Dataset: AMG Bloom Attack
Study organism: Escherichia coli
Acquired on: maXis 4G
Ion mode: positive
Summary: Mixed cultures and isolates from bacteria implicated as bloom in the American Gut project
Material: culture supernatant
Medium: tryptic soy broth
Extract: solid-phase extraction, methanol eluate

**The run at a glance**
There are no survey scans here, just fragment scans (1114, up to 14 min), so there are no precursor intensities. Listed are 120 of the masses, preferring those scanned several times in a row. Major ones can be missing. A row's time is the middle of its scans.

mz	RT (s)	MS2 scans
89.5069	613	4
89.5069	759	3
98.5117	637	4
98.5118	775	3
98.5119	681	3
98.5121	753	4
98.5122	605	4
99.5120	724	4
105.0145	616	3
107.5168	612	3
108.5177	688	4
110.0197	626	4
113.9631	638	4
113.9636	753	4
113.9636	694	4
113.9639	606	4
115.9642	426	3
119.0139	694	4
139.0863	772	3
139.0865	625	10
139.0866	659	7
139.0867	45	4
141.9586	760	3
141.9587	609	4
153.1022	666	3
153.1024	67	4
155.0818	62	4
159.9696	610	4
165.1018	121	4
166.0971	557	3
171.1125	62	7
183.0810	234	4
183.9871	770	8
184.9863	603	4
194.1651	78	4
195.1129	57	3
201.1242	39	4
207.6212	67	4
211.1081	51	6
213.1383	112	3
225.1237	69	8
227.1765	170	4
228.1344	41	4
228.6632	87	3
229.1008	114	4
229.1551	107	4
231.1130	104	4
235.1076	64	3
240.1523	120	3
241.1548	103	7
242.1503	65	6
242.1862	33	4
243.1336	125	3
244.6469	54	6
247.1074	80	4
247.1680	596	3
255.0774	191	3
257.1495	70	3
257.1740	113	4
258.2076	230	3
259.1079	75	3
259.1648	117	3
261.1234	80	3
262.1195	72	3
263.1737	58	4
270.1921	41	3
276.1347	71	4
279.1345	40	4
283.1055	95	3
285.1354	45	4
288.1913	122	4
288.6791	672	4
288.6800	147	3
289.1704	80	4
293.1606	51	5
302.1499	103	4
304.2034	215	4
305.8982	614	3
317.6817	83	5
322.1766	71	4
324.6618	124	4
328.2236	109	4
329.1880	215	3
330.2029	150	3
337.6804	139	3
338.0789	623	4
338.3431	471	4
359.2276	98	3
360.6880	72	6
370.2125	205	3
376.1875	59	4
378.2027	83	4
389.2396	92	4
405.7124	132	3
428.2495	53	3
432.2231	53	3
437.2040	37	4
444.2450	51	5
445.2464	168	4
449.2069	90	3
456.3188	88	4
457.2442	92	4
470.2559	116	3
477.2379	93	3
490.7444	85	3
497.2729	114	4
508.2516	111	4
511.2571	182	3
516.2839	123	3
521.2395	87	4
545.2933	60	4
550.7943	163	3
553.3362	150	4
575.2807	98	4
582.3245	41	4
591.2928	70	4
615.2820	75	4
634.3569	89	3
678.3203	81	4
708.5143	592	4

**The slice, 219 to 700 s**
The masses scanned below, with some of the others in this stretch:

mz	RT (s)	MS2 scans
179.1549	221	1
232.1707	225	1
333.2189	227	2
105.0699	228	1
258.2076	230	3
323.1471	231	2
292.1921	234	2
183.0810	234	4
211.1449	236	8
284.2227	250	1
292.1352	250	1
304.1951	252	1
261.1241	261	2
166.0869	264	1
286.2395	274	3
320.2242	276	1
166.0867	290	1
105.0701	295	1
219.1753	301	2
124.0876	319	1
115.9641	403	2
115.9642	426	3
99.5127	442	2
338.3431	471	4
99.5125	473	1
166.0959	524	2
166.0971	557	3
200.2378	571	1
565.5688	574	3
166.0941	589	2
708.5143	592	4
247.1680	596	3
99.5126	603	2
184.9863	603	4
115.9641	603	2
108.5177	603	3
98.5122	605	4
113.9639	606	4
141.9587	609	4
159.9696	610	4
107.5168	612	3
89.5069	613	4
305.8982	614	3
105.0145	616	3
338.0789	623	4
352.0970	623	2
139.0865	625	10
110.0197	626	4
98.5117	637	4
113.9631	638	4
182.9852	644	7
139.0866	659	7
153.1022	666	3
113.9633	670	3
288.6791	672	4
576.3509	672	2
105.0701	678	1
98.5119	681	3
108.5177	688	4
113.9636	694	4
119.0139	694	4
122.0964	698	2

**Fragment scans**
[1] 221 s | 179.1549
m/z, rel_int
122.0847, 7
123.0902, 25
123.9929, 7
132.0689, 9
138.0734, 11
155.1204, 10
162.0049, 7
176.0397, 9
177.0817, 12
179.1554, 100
Ion formula probably C11H19N2+. A better scan would help confirm this.

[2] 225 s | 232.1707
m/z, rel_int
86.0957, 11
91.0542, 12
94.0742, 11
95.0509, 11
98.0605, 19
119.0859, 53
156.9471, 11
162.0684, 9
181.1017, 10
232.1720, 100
C15H22NO+; most likely C15H21NO as [M+H]+. No structure assigned. Confidence 0.74.
Peaks: 86.0957 = C5H12N+ | 91.0542 = C7H7+ | 98.0605 = C5H8NO+ | 119.0859 = C9H11+ | 232.1720 = precursor

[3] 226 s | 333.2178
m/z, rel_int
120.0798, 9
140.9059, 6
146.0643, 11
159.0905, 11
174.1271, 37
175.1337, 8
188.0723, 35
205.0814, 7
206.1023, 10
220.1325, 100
C19H29N2O3+; most likely C19H28N2O3 as [M+H]+. No structure assigned. A better scan would help confirm this. Confidence 0.76.
Peaks: 120.0798 = C8H10N+ | 159.0905 = C10H11N2+ | 174.1271 = C12H16N+ | 175.1337 = C9H19O3+ | 188.0723 = C11H10NO2+ | 220.1325 = C13H18NO2+

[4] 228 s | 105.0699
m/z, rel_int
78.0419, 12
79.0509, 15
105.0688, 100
Ion formula C8H9+; adduct and structure open. A better scan would help confirm this.

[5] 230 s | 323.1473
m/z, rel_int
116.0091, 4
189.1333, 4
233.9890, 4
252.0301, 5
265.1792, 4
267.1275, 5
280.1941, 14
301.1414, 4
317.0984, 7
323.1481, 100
Ion formula probably C15H24NaO6+. This ion alone may not settle the call.

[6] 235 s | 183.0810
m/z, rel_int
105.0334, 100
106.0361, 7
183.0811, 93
[M+H]+ of C13H10O, probably Benzophenone, O=C(c1ccccc1)c1ccccc1. Confidence 0.87. Class: Benzene and substituted derivatives. A better scan would help confirm this.
Peaks: 105.0334 = C7H5O+ benzoyl | 183.0811 = precursor
Ranked candidates for C13H10O [M+H]+: Benzophenone, O=C(c1ccccc1)c1ccccc1 (87%) | not listed (13%)

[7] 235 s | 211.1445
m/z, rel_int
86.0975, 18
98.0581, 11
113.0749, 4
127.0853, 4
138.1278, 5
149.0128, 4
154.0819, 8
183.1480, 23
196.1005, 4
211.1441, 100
Ion formula C11H19N2O2+; adduct and structure open.

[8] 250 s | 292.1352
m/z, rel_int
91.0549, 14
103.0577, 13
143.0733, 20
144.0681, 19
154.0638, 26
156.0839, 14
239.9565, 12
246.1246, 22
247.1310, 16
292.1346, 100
Ion formula probably C19H18NO2+. A better scan would help confirm this.

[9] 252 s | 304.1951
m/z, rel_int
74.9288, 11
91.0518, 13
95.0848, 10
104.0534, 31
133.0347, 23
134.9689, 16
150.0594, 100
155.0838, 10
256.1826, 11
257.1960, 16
[M+H]+ of C15H29NO3S; probably 2-(decanoylamino)-4-methylsulfanylbutanoic acid, CCCCCCCCCC(=O)NC(CCSC)C(=O)O or a near isomer. Confidence 0.75.
Peaks: 95.0848 = C7H11+ | 104.0534 = C4H10NS+ | 150.0594 = C5H12NO2S+
Ranked candidates for C15H29NO3S [M+H]+: 2-(decanoylamino)-4-methylsulfanylbutanoic acid, CCCCCCCCCC(=O)NC(CCSC)C(=O)O (43%) | not listed (57%)

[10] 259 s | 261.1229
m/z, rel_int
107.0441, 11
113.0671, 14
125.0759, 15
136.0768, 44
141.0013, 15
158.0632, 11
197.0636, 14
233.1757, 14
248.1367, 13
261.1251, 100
Ion formula C14H17N2O3+; adduct and structure open. A better scan would help confirm this.

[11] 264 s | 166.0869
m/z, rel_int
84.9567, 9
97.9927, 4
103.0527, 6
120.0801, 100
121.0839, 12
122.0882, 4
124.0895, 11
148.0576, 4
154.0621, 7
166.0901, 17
Ion formula C9H12NO2+; adduct and structure open. A better scan would help confirm this. Confidence 0.98.
Peaks: 103.0527 = C8H7+ loss of CH5NO2 | 120.0801 = C8H10N+ loss of CH2O2

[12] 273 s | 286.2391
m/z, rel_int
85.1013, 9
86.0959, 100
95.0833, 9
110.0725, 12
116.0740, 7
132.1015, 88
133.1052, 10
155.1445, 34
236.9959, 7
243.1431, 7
C16H32NO3+; most likely C16H31NO3 as [M+H]+. No structure assigned. A better scan would help confirm this. Confidence 0.86.
Peaks: 85.1013 = C6H13+ | 86.0959 = C5H12N+ | 132.1015 = C6H14NO2+ | 155.1445 = C10H19O+
Ranked candidates for C16H31NO3 [M+H]+: Leu-C10:0, CCCCCCCCCC(=O)NC(CC(C)C)C(=O)O (7%) | 2-(decanoylamino)-3-methylpentanoic acid, CCCCCCCCCC(=O)NC(C(=O)O)C(C)CC (in silico) (4%) | 2-(decanoylamino)hexanoic acid, CCCCCCCCCC(=O)NC(CCCC)C(=O)O (3%) | not listed (86%)

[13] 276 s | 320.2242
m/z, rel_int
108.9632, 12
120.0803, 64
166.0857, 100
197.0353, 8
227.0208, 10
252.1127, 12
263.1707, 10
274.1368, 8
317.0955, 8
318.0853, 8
[M+H]+ of C19H29NO3; a weak lead is Phe-C10:0, CCCCCCCCCC(=O)NC(Cc1ccccc1)C(=O)O or something close to it. Confidence 0.51. Class: Carboxylic acids and derivatives.
Peaks: 120.0803 = C8H10N+ | 166.0857 = C9H12NO2+
Ranked candidates for C19H29NO3 [M+H]+: Phe-C10:0, CCCCCCCCCC(=O)NC(Cc1ccccc1)C(=O)O (25%) | 2-(3,7-dimethyloctanoylamino)-3-phenylpropanoic acid, CC(C)CCCC(C)CC(=O)NC(Cc1ccccc1)C(=O)O (6%) | not listed (69%)

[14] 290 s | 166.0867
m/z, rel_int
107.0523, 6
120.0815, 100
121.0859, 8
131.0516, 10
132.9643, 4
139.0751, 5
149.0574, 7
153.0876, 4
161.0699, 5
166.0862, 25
Ion formula probably C9H12NO2+. A better scan would help confirm this. Confidence 0.90.
Peaks: 120.0815 = C8H10N+ loss of CH2O2 | 139.0751 = C8H11O2+ loss of HCN | 166.0862 = precursor
Ranked candidates: Cinnamic acid, O=C(O)C=Cc1ccccc1 as [M+NH4]+ (24%) | Phenylalanine, NC(Cc1ccccc1)C(=O)O as [M+H]+ (6%) | not listed (70%)

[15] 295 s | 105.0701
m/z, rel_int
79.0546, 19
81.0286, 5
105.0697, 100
Ion formula probably C8H9+. A better scan would help confirm this. Confidence 0.90.
Peaks: 79.0546 = C6H7+ loss of C2H2 | 105.0697 = precursor

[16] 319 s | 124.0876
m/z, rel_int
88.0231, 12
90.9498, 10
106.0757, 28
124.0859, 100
Ion formula C6H10N3+; adduct and structure open. A better scan would help confirm this.

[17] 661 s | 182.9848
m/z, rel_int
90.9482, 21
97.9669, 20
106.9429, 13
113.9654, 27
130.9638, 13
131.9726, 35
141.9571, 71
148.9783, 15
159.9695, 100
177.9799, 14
Reads as inorganic or metal-containing ion. Confidence 0.80.

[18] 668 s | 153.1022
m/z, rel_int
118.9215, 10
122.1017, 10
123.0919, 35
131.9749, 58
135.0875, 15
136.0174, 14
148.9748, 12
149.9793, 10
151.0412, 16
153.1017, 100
Ion formula C8H13N2O+; adduct and structure open. A better scan would help confirm this.

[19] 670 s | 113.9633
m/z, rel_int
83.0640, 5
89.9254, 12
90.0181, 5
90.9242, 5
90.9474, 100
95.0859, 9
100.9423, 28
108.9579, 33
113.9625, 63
Reads as inorganic or metal-containing ion. Confidence 0.80.

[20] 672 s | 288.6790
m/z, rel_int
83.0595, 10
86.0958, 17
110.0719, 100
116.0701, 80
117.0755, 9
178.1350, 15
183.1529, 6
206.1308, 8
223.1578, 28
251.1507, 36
Fragments with one fitting formula: 86.0958 C5H12N+. Often a marker: 86.0958 (leucine or isoleucine immonium); isomers are possible. No confident formula. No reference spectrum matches.

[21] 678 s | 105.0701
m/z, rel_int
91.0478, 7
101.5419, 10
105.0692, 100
Ion formula C8H9+; adduct and structure open. A better scan would help confirm this.

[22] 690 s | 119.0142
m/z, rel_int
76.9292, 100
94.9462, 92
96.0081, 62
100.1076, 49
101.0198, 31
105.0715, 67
Reads as inorganic or metal-containing ion. A better scan would help confirm this. Confidence 0.76.

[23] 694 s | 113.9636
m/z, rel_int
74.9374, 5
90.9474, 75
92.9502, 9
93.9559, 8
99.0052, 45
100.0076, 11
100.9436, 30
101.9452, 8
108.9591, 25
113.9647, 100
Reads as inorganic or metal-containing ion. Confidence 0.80.

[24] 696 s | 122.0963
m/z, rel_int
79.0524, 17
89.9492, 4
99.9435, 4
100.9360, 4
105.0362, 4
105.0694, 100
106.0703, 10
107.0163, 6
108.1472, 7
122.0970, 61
Ion formula C8H12N+; adduct and structure open. A better scan would help confirm this. Confidence 0.98.
Peaks: 105.0694 = C8H9+ loss of NH3 | 122.0970 = precursor

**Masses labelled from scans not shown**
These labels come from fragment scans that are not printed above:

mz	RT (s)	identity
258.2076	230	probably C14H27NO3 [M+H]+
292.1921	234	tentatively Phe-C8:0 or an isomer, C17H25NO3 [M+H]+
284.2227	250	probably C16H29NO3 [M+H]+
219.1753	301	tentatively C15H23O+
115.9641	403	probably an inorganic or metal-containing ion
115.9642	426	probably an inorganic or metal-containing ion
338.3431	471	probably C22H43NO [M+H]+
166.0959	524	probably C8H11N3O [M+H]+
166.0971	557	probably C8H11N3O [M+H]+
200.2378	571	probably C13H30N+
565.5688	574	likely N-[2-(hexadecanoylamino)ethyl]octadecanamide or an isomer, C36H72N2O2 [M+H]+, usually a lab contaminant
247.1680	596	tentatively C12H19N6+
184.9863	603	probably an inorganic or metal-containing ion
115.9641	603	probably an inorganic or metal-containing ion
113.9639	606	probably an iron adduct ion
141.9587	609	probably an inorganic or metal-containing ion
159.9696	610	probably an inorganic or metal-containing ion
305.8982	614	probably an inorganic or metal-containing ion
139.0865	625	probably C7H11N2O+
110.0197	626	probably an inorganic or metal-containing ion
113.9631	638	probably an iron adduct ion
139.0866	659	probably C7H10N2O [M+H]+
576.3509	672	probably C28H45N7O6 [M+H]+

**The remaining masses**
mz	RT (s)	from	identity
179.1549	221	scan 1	tentatively C11H19N2+
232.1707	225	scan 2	probably C15H21NO [M+H]+
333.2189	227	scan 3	probably C19H28N2O3 [M+H]+
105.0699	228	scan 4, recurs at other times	probably C8H9+ (perhaps background, or a peak's tail)
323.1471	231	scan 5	tentatively C15H24NaO6+
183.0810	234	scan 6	likely Benzophenone, C13H10O [M+H]+, usually a lab contaminant
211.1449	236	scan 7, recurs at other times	probably C11H19N2O2+ (perhaps background, or a peak's tail)
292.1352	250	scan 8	tentatively C19H18NO2+
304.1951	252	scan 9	likely 2-(decanoylamino)-4-methylsulfanylbutanoic acid or an isomer, C15H29NO3S [M+H]+
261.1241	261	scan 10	probably C14H17N2O3+
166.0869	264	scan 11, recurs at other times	probably C9H12NO2+ (perhaps background, or a peak's tail)
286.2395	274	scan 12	probably C16H31NO3 [M+H]+
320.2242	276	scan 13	tentatively Phe-C10:0 or an isomer, C19H29NO3 [M+H]+
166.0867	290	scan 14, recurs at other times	tentatively C9H12NO2+ (perhaps background, or a peak's tail)
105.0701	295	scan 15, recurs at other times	tentatively C8H9+ (perhaps background, or a peak's tail)
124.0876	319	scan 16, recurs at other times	probably C6H10N3+ (perhaps background, or a peak's tail)
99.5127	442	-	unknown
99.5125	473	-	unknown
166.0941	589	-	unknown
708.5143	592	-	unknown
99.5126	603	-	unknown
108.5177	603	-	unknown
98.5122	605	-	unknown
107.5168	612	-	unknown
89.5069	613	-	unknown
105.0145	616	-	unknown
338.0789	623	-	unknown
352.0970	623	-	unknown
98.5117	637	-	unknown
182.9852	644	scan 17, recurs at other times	probably an inorganic or metal-containing ion (perhaps background, or a peak's tail)
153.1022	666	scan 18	probably C8H13N2O+
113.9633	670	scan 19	probably an inorganic or metal-containing ion
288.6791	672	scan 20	unknown
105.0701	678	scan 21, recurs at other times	probably C8H9+ (perhaps background, or a peak's tail)
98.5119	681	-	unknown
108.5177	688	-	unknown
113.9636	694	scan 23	probably an inorganic or metal-containing ion
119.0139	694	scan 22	probably an inorganic or metal-containing ion
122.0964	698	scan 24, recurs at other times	probably C8H12N+ (perhaps background, or a peak's tail)